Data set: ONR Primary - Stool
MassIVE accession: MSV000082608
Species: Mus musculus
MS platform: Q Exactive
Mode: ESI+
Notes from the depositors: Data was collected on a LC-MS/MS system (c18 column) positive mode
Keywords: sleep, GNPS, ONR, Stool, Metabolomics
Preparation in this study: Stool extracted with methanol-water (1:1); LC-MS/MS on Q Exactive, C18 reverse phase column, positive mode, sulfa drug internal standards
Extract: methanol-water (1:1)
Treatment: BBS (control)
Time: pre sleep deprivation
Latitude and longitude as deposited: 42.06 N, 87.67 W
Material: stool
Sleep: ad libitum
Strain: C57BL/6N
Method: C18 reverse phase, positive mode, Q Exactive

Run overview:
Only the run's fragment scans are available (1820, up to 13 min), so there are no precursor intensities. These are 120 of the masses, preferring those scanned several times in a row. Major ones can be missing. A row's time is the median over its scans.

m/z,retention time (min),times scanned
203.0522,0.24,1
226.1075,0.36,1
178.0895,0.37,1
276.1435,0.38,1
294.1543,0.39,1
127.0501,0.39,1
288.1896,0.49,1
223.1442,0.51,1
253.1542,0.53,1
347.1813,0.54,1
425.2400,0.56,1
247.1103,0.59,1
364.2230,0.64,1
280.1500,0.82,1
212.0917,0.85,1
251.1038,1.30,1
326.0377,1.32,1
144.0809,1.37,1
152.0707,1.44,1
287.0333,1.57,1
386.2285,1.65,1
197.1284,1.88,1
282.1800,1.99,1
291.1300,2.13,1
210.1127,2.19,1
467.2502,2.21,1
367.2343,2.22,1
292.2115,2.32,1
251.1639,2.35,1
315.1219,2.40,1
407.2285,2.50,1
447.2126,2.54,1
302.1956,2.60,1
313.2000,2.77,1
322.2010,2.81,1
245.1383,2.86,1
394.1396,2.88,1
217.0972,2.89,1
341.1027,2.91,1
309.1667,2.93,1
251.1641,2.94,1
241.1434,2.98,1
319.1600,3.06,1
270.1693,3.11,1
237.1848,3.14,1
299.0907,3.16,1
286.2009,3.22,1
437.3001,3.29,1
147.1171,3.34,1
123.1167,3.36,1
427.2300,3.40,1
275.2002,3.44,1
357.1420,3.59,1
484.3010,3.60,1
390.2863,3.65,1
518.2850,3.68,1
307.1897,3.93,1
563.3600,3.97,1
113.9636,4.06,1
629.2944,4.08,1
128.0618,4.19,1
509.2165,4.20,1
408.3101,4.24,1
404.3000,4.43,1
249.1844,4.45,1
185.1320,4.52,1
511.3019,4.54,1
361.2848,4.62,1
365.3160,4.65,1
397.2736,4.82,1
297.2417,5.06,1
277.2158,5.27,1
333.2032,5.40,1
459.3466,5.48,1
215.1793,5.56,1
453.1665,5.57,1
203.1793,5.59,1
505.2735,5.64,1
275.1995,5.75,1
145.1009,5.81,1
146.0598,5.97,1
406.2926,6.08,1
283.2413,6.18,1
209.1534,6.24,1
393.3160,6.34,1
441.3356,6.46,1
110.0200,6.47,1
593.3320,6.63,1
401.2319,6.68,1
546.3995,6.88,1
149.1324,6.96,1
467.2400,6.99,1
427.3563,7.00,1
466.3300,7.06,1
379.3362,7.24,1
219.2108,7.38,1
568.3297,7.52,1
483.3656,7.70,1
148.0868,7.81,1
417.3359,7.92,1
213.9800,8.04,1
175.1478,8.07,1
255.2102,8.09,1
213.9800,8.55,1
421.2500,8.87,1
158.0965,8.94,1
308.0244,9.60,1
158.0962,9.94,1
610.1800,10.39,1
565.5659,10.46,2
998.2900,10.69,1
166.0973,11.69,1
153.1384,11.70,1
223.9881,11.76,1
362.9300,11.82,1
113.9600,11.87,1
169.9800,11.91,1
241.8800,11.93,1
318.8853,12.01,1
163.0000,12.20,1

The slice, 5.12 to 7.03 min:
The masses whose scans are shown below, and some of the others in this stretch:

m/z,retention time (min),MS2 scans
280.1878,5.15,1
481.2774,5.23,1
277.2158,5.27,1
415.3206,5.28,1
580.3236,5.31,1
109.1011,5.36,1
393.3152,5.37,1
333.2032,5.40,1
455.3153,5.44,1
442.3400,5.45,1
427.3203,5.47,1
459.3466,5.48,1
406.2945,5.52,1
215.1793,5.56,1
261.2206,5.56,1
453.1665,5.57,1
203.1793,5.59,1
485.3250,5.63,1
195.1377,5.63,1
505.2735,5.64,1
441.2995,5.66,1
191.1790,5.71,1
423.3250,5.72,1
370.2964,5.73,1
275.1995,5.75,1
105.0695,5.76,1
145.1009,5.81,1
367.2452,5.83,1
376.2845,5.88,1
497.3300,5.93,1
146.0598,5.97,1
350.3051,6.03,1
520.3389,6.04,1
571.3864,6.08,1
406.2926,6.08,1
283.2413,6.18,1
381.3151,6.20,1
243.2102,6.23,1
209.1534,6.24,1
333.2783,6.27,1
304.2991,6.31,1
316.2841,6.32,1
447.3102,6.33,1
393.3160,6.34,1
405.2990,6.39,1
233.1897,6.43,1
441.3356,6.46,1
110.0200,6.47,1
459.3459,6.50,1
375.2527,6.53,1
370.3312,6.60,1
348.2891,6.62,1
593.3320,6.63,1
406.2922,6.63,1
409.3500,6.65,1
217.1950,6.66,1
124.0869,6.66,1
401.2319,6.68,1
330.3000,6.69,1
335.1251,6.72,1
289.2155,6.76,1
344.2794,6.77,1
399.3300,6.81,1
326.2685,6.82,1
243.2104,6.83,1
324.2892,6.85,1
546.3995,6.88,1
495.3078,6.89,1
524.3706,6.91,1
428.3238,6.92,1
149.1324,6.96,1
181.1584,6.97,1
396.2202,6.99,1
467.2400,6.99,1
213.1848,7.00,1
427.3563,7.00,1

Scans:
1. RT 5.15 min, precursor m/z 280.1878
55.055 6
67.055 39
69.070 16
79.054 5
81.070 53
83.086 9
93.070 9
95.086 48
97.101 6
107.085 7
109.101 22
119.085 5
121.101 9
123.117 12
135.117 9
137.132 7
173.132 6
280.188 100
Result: Ion C14H27NNaO3+, likely [M+Na]+ of C14H27NO3; structure open. This ion alone may not settle the call.
Peaks: 280.188 = C14H27NNaO3+ (precursor); 173.132 = C13H17+; 137.132 = C10H17+; 135.117 = C10H15+; 123.117 = C9H15+; 121.101 = C9H13+; 119.085 = C9H11+; 109.101 = C8H13+; 107.085 = C8H11+; 97.101 = C7H13+; 95.086 = C7H11+; 93.070 = C7H9+; 83.086 = C6H11+; 81.070 = C6H9+; 79.054 = C6H7+; 69.070 = C5H9+; 67.055 = C5H7+; 55.055 = C4H7+

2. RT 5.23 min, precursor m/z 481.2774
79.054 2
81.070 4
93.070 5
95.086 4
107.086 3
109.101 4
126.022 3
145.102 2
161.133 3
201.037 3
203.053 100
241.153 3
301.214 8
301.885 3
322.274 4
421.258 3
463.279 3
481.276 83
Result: Ion C24H42NaO8+, likely [M+Na]+ of C24H42O8; structure open.
Peaks: 481.276 = C24H42NaO8+ (precursor); 301.214 = C18H30NaO2+; 203.053 = C6H12NaO6+; 95.086 = C7H11+; 93.070 = C7H9+; 81.070 = C6H9+

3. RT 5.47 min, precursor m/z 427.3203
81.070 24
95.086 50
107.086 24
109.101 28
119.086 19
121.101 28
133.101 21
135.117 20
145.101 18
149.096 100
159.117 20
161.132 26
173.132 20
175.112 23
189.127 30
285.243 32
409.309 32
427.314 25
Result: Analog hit: Methyl glycyrrhetinate | COC(=O)C1(C)CCC2(C)CCC3(C)C(=CC(=O)C4C5(C)CCC(O)C(C)(C)C5CCC43C)C2C1 | [M+H]+ | delta -58.0419 | -C3H6O. (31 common, 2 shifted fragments) So [M+H]+ of C28H42O3. Treat the relationship as a lead only.
Peaks: 175.112 = C12H15O+; 173.132 = C13H17+; 161.132 = C12H17+; 159.117 = C12H15+; 149.096 = C10H13O+; 145.101 = C11H13+; 135.117 = C10H15+; 133.101 = C10H13+; 121.101 = C9H13+; 119.086 = C9H11+; 109.101 = C8H13+; 107.086 = C8H11+; 95.086 = C7H11+; 81.070 = C6H9+

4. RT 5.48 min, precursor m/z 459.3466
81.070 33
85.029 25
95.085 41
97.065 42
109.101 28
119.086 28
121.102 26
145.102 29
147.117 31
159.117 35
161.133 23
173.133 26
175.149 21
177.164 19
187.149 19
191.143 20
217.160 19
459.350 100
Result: Level 3: related to the [M+H]+ ion of Alisol B 23-acetate, CC(=O)OC(CC(C)C1=C2CC(O)C3C4(C)CCC(=O)C(C)(C)C4CCC3(C)C2(C)CC1)C1OC1(C)C, with -C3H4O (-56.0262 Da). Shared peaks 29, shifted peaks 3. So [M+H]+ of C29H46O4. The link is tentative.
Peaks: 459.350 = C29H47O4+ (precursor); 191.143 = C13H19O+; 187.149 = C14H19+; 175.149 = C13H19+; 173.133 = C13H17+; 161.133 = C12H17+; 159.117 = C12H15+; 147.117 = C11H15+; 145.102 = C11H13+; 121.102 = C9H13+; 119.086 = C9H11+; 109.101 = C8H13+; 97.065 = C6H9O+; 95.085 = C7H11+; 81.070 = C6H9+

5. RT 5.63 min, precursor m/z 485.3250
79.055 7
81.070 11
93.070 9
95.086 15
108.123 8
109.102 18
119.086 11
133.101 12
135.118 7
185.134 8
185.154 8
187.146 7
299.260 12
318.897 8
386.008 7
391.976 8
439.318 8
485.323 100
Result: Ion formula C30H45O5+; adduct and structure open.
Peaks: 485.323 = C30H45O5+ (precursor); 185.154 = C11H21O2+; 133.101 = C10H13+; 119.086 = C9H11+; 109.102 = C8H13+; 95.086 = C7H11+; 93.070 = C7H9+; 81.070 = C6H9+; 79.055 = C6H7+

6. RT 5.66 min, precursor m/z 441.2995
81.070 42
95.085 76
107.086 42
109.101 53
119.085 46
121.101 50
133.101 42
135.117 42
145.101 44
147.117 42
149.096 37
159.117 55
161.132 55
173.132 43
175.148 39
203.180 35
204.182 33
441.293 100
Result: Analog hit: 3-O-acetyl-11-hydroxy-beta-boswellic acid | CC(=O)OC1CCC2(C)C(CCC3(C)C2C(O)C=C2C4C(C)C(C)CCC4(C)CCC23C)C1(C)C(=O)O | [M+H-H2O]+ | delta -56.0626 | -C4H8. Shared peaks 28, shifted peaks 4. Ion formula C28H41O4+. The formula is firmer than the structure.
Peaks: 203.180 = C15H23+; 175.148 = C13H19+; 173.132 = C13H17+; 161.132 = C12H17+; 159.117 = C12H15+; 147.117 = C11H15+; 145.101 = C11H13+; 135.117 = C10H15+; 133.101 = C10H13+; 121.101 = C9H13+; 119.085 = C9H11+; 109.101 = C8H13+; 107.086 = C8H11+; 95.085 = C7H11+; 81.070 = C6H9+

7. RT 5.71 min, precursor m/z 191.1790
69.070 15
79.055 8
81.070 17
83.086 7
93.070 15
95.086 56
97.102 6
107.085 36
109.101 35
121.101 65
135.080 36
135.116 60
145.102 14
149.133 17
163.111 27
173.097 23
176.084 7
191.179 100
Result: Ion formula C14H23+; adduct and structure open.
Peaks: 191.179 = C14H23+ (precursor); 149.133 = C11H17+ (loss of C3H6); 135.116 = C10H15+ (loss of C4H8); 121.101 = C9H13+ (loss of C5H10); 109.101 = C8H13+ (loss of C6H10); 107.085 = C8H11+ (loss of C6H12); 97.102 = C7H13+ (loss of C7H10); 95.086 = C7H11+ (loss of C7H12); 93.070 = C7H9+ (loss of C7H14); 83.086 = C6H11+; 81.070 = C6H9+; 79.055 = C6H7+; 69.070 = C5H9+

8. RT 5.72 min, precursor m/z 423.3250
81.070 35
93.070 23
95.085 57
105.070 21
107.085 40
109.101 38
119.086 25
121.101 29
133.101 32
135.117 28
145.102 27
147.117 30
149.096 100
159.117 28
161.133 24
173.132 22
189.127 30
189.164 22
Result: Ion formula C29H43O2+; adduct and structure open.
Peaks: 189.164 = C14H21+; 189.127 = C13H17O+; 173.132 = C13H17+; 161.133 = C12H17+; 159.117 = C12H15+; 149.096 = C10H13O+; 147.117 = C11H15+; 145.102 = C11H13+; 135.117 = C10H15+; 133.101 = C10H13+; 121.101 = C9H13+; 119.086 = C9H11+; 109.101 = C8H13+; 107.085 = C8H11+; 105.070 = C8H9+; 95.085 = C7H11+; 93.070 = C7H9+; 81.070 = C6H9+

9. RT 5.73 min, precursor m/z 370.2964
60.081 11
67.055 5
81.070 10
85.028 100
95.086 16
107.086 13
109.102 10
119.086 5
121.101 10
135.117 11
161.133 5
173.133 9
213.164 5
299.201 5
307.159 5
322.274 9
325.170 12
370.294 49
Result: Level 3: CAR 14:1 | C21H39NO4 | [M+H]+.
Peaks: 370.294 = C21H40NO4+ (precursor); 322.274 = C20H36NO2+ (loss of CH4O2); 173.133 = C13H17+; 161.133 = C12H17+; 135.117 = C10H15+; 121.101 = C9H13+; 119.086 = C9H11+; 109.102 = C8H13+; 107.086 = C8H11+; 95.086 = C7H11+; 85.028 = C4H5O2+; 81.070 = C6H9+; 67.055 = C5H7+; 60.081 = C3H10N+

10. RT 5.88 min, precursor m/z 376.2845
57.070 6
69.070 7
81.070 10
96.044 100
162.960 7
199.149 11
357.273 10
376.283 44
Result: Ion formula C23H38NO3+; adduct and structure open.
Peaks: 376.283 = C23H38NO3+ (precursor); 96.044 = C5H6NO+; 81.070 = C6H9+; 69.070 = C5H9+; 57.070 = C4H9+

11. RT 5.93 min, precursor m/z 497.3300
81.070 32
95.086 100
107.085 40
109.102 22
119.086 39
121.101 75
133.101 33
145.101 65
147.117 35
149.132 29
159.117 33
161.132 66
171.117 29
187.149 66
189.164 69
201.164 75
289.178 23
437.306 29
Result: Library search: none. Tentative formulas, best first: C24H49O10+ 0.16; C28H49O5S+ 0.15. Fragments with one fitting formula: 171.117 C13H15+, 161.132 C12H17+, 159.117 C12H15+, 149.132 C11H17+, 147.117 C11H15+, 145.101 C11H13+, 133.101 C10H13+, 121.101 C9H13+, 119.086 C9H11+, 107.085 C8H11+, 95.086 C7H11+, 81.070 C6H9+.

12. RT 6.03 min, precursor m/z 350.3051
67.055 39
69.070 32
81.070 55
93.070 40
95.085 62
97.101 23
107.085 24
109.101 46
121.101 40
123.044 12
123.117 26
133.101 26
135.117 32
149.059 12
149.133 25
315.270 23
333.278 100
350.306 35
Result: Ion formula C22H40NO2+; adduct and structure open.
Peaks: 350.306 = C22H40NO2+ (precursor); 333.278 = C22H37O2+ (loss of NH3); 315.270 = C22H35O+ (loss of H2O + NH3); 149.133 = C11H17+; 149.059 = C9H9O2+; 135.117 = C10H15+; 133.101 = C10H13+; 123.117 = C9H15+; 123.044 = C7H7O2+; 121.101 = C9H13+; 109.101 = C8H13+; 107.085 = C8H11+; 97.101 = C7H13+; 95.085 = C7H11+; 93.070 = C7H9+; 81.070 = C6H9+; 69.070 = C5H9+; 67.055 = C5H7+

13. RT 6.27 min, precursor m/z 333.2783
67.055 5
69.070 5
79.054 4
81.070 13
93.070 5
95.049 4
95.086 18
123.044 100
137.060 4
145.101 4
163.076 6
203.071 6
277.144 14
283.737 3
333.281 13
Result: Tentative composition C22H37O2+.
Possible structures for C22H36O2 [M+H]+ (probability): 2-hexadecylcyclohexa-2,5-diene-1,4-dione, CCCCCCCCCCCCCCCCC1=CC(=O)C=CC1=O, p=13%; 5-[(Z)-hexadec-8-enyl]benzene-1,3-diol, CCCCCCCC=CCCCCCCCc1cc(O)cc(O)c1, p=8%; other, p=79%
Peaks: 333.281 = C22H37O2+ (precursor); 163.076 = C10H11O2+; 145.101 = C11H13+; 123.044 = C7H7O2+; 95.086 = C7H11+; 95.049 = C6H7O+; 93.070 = C7H9+; 81.070 = C6H9+; 69.070 = C5H9+; 67.055 = C5H7+

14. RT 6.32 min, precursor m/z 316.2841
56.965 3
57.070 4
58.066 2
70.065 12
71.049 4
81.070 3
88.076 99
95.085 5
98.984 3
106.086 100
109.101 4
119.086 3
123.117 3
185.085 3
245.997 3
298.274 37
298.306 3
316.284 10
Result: Ion C18H38NO3+, likely [M+H]+ of C18H37NO3; structure open.
Possible structures for C18H37NO3 [M+H]+ (probability): CCCCCCCCCCCCCC(=O)NC(CO)C(C)O (in silico), p=19%; other, p=81%
Peaks: 316.284 = C18H38NO3+ (precursor); 298.274 = C18H36NO2+ (loss of H2O); 106.086 = C4H12NO2+; 95.085 = C7H11+; 88.076 = C4H10NO+; 71.049 = C4H7O+; 70.065 = C4H8N+

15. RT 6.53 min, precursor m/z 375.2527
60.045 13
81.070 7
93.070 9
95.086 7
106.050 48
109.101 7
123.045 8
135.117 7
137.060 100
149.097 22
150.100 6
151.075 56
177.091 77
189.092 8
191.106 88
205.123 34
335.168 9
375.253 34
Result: Ion C23H35O4+, likely [M+H]+ of C23H34O4; structure open.
Possible structures for C23H34O4 [M+H]+ (probability): CC(=CCCC1(C)CCc2cc(O)c(C)c(C)c2O1)CCCC(C)C(=O)O, p=31%; COc1cc(C)c2c(c1)CCC(C)(CCCC(C)CC=CC(C)C(=O)O)O2 (in silico), p=3%; other, p=66%
Peaks: 375.253 = C23H35O4+ (precursor); 191.106 = C12H15O2+; 189.092 = C12H13O2+; 177.091 = C11H13O2+; 151.075 = C9H11O2+; 149.097 = C10H13O+; 137.060 = C8H9O2+; 135.117 = C10H15+; 123.045 = C7H7O2+; 109.101 = C8H13+; 95.086 = C7H11+; 93.070 = C7H9+; 81.070 = C6H9+

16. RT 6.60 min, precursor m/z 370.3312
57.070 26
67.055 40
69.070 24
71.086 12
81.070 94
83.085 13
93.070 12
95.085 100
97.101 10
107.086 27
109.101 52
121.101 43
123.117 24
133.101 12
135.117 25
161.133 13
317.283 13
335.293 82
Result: Ion formula C22H44NO3+; adduct and structure open.
Peaks: 335.293 = C22H39O2+ (loss of H2O + NH3); 317.283 = C22H37O+ (loss of 2 H2O + NH3); 161.133 = C12H17+; 135.117 = C10H15+; 133.101 = C10H13+; 123.117 = C9H15+; 121.101 = C9H13+; 109.101 = C8H13+; 107.086 = C8H11+; 97.101 = C7H13+; 95.085 = C7H11+; 93.070 = C7H9+; 83.085 = C6H11+; 81.070 = C6H9+; 71.086 = C5H11+; 69.070 = C5H9+; 67.055 = C5H7+; 57.070 = C4H9+

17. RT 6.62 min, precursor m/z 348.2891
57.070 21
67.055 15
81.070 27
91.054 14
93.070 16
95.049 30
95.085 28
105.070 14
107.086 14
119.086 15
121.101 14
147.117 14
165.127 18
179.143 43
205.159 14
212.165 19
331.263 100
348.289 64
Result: Ion formula C22H38NO2+; adduct and structure open.
Peaks: 348.289 = C22H38NO2+ (precursor); 331.263 = C22H35O2+ (loss of NH3); 212.165 = C12H22NO2+; 205.159 = C14H21O+; 179.143 = C12H19O+; 165.127 = C11H17O+; 147.117 = C11H15+; 121.101 = C9H13+; 119.086 = C9H11+; 107.086 = C8H11+; 105.070 = C8H9+; 95.085 = C7H11+; 95.049 = C6H7O+; 93.070 = C7H9+; 91.054 = C7H7+; 81.070 = C6H9+; 67.055 = C5H7+; 57.070 = C4H9+

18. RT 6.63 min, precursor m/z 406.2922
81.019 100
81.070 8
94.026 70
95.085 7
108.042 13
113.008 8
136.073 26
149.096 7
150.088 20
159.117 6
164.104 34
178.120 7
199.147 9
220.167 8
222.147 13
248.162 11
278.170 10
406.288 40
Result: Ion C22H41NNaO4+, likely [M+Na]+ of C22H41NO4; structure open.
Peaks: 406.288 = C22H41NNaO4+ (precursor); 248.162 = C13H23NNaO2+; 222.147 = C11H21NNaO2+; 220.167 = C12H23NNaO+; 199.147 = C15H19+; 178.120 = C9H17NNaO+; 164.104 = C8H15NNaO+; 159.117 = C12H15+; 150.088 = C7H13NNaO+; 149.096 = C10H13O+; 136.073 = C6H11NNaO+; 108.042 = C4H7NNaO+; 95.085 = C7H11+; 94.026 = C3H5NNaO+; 81.070 = C6H9+

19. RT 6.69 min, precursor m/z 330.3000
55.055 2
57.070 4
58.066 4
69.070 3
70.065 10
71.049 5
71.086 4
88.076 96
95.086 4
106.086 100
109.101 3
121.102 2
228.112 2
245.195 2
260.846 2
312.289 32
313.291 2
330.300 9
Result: Ion formula C19H40NO3+; adduct and structure open.
Peaks: 330.300 = C19H40NO3+ (precursor); 312.289 = C19H38NO2+ (loss of H2O); 106.086 = C4H12NO2+; 95.086 = C7H11+; 88.076 = C4H10NO+; 71.049 = C4H7O+; 70.065 = C4H8N+; 58.066 = C3H8N+

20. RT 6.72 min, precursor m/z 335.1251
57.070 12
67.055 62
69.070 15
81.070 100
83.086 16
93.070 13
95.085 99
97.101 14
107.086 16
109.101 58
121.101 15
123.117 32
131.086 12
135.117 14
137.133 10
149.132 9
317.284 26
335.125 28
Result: Ion formula C19H20NaO4+; adduct and structure open. This ion alone may not settle the call.
Peaks: 335.125 = C19H20NaO4+ (precursor); 149.132 = C11H17+; 135.117 = C10H15+; 131.086 = C10H11+; 123.117 = C9H15+; 121.101 = C9H13+; 109.101 = C8H13+; 107.086 = C8H11+; 97.101 = C7H13+; 95.085 = C7H11+; 93.070 = C7H9+; 83.086 = C6H11+; 81.070 = C6H9+; 69.070 = C5H9+; 67.055 = C5H7+; 57.070 = C4H9+

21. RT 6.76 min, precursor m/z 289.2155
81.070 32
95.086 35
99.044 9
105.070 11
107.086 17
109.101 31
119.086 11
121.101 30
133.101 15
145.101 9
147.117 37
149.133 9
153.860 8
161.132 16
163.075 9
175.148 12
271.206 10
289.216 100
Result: Ion formula C19H29O2+; adduct and structure open. A better scan would help confirm this.
Peaks: 289.216 = C19H29O2+ (precursor); 271.206 = C19H27O+ (loss of H2O); 175.148 = C13H19+; 163.075 = C10H11O2+; 161.132 = C12H17+; 149.133 = C11H17+; 147.117 = C11H15+; 145.101 = C11H13+; 133.101 = C10H13+; 121.101 = C9H13+; 119.086 = C9H11+; 109.101 = C8H13+; 107.086 = C8H11+; 105.070 = C8H9+; 99.044 = C5H7O2+; 95.086 = C7H11+; 81.070 = C6H9+

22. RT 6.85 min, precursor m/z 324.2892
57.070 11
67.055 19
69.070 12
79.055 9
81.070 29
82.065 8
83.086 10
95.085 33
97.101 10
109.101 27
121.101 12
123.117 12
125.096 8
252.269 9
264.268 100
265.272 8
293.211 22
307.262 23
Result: Ion formula C20H38NO2+; adduct and structure open.
Peaks: 307.262 = C20H35O2+ (loss of NH3); 264.268 = C18H34N+ (loss of C2H4O2); 252.269 = C17H34N+ (loss of C3H4O2); 125.096 = C8H13O+; 123.117 = C9H15+; 121.101 = C9H13+; 109.101 = C8H13+; 97.101 = C7H13+; 95.085 = C7H11+; 83.086 = C6H11+; 82.065 = C5H8N+; 81.070 = C6H9+; 79.055 = C6H7+; 69.070 = C5H9+; 67.055 = C5H7+; 57.070 = C4H9+

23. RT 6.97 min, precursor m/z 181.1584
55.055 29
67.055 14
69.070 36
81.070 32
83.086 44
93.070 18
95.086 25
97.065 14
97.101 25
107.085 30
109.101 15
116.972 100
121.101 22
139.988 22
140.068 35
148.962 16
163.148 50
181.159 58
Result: Ion formula C12H21O+; adduct and structure open.
Peaks: 181.159 = C12H21O+ (precursor); 163.148 = C12H19+ (loss of H2O); 121.101 = C9H13+ (loss of C3H8O); 109.101 = C8H13+ (loss of C4H8O); 107.085 = C8H11+ (loss of C4H10O); 97.101 = C7H13+ (loss of C5H8O); 97.065 = C6H9O+ (loss of C6H12); 95.086 = C7H11+ (loss of C5H10O); 93.070 = C7H9+ (loss of C5H12O); 83.086 = C6H11+ (loss of C6H10O); 81.070 = C6H9+; 69.070 = C5H9+; 67.055 = C5H7+; 55.055 = C4H7+

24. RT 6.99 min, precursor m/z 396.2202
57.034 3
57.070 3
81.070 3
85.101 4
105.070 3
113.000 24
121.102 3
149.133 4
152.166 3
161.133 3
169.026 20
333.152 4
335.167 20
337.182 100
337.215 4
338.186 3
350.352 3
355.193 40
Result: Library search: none. Tentative formulas, best first: C21H34NO4S+ 0.58. Top candidate: [M+H]+ of C21H33NO4S. Under C21H34NO4S+: fragments: 355.193 C19H31O4S+, 337.182 C19H29O3S+, 335.167 C19H27O3S+, 149.133 C11H17+.

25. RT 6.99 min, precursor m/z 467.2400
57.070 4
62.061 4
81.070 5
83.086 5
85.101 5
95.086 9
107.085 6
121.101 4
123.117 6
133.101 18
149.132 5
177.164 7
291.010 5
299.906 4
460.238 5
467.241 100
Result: Tentative composition C26H36NaO6+.
Peaks: 467.241 = C26H36NaO6+ (precursor); 177.164 = C13H21+; 149.132 = C11H17+; 133.101 = C10H13+; 123.117 = C9H15+; 121.101 = C9H13+; 107.085 = C8H11+; 95.086 = C7H11+; 85.101 = C6H13+; 83.086 = C6H11+; 81.070 = C6H9+; 57.070 = C4H9+

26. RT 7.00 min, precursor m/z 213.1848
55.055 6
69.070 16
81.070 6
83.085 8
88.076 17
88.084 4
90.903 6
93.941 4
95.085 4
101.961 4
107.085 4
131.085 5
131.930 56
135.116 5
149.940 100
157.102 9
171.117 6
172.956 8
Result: Likely inorganic or metal-containing ion.

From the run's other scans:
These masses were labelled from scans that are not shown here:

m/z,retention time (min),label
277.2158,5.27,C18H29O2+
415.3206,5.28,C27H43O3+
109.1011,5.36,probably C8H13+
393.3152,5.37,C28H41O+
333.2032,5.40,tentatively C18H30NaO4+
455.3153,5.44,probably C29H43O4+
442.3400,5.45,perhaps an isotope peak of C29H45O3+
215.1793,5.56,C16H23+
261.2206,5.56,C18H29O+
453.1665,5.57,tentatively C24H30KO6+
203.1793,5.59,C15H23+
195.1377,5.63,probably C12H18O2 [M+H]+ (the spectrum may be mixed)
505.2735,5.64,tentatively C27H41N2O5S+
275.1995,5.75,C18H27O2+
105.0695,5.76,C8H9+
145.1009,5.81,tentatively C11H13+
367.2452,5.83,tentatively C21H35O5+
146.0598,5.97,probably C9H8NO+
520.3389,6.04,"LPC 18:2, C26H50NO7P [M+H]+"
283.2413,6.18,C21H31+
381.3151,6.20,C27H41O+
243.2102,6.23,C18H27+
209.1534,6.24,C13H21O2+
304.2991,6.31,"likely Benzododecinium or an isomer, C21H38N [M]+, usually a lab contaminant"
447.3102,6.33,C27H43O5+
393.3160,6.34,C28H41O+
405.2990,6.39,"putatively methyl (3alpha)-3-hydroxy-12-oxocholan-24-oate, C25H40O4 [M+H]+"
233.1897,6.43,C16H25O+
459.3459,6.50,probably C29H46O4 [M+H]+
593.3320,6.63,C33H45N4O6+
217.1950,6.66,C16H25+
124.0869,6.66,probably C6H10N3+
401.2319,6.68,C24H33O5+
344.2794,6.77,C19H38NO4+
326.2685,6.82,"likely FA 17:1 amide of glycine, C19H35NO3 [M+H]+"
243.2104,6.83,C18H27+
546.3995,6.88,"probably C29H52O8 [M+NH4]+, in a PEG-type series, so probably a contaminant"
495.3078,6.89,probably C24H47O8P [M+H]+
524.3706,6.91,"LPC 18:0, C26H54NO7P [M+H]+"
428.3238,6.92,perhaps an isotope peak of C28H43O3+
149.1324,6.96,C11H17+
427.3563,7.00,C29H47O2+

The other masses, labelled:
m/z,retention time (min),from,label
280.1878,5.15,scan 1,probably C14H27NO3 [M+Na]+
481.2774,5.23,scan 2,probably C24H42O8 [M+Na]+
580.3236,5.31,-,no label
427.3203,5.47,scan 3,probably C28H42O3 [M+H]+
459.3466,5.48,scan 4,probably C29H46O4 [M+H]+
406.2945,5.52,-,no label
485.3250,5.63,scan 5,C30H45O5+
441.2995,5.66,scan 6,C28H41O4+
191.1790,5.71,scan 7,C14H23+
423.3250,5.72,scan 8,C29H43O2+
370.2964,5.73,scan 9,"CAR 14:1, C21H39NO4 [M+H]+"
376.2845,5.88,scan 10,C23H38NO3+
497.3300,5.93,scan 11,no label
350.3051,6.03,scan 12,C22H40NO2+
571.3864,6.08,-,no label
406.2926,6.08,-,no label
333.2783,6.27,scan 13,tentatively C22H37O2+
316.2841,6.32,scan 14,probably C18H37NO3 [M+H]+
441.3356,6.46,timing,probably [M+H-H2O]+ of the molecule that gives 459.3459 (C29H46O4)
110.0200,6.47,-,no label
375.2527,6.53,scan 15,probably C23H34O4 [M+H]+
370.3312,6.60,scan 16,C22H44NO3+
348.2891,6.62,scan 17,C22H38NO2+
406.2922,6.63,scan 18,probably C22H41NO4 [M+Na]+
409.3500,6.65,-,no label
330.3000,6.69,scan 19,C19H40NO3+
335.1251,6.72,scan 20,probably C19H20NaO4+
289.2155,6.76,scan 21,probably C19H29O2+
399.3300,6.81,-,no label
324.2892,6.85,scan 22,C20H38NO2+
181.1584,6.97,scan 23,C12H21O+
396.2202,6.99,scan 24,no label
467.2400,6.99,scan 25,tentatively C26H36NaO6+
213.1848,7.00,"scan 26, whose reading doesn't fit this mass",no label

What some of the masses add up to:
- At 6.50 min, 2 masses probably come from one molecule, C29H46O4: 459.3459 [M+H]+ and 441.3356 [M+H-H2O]+.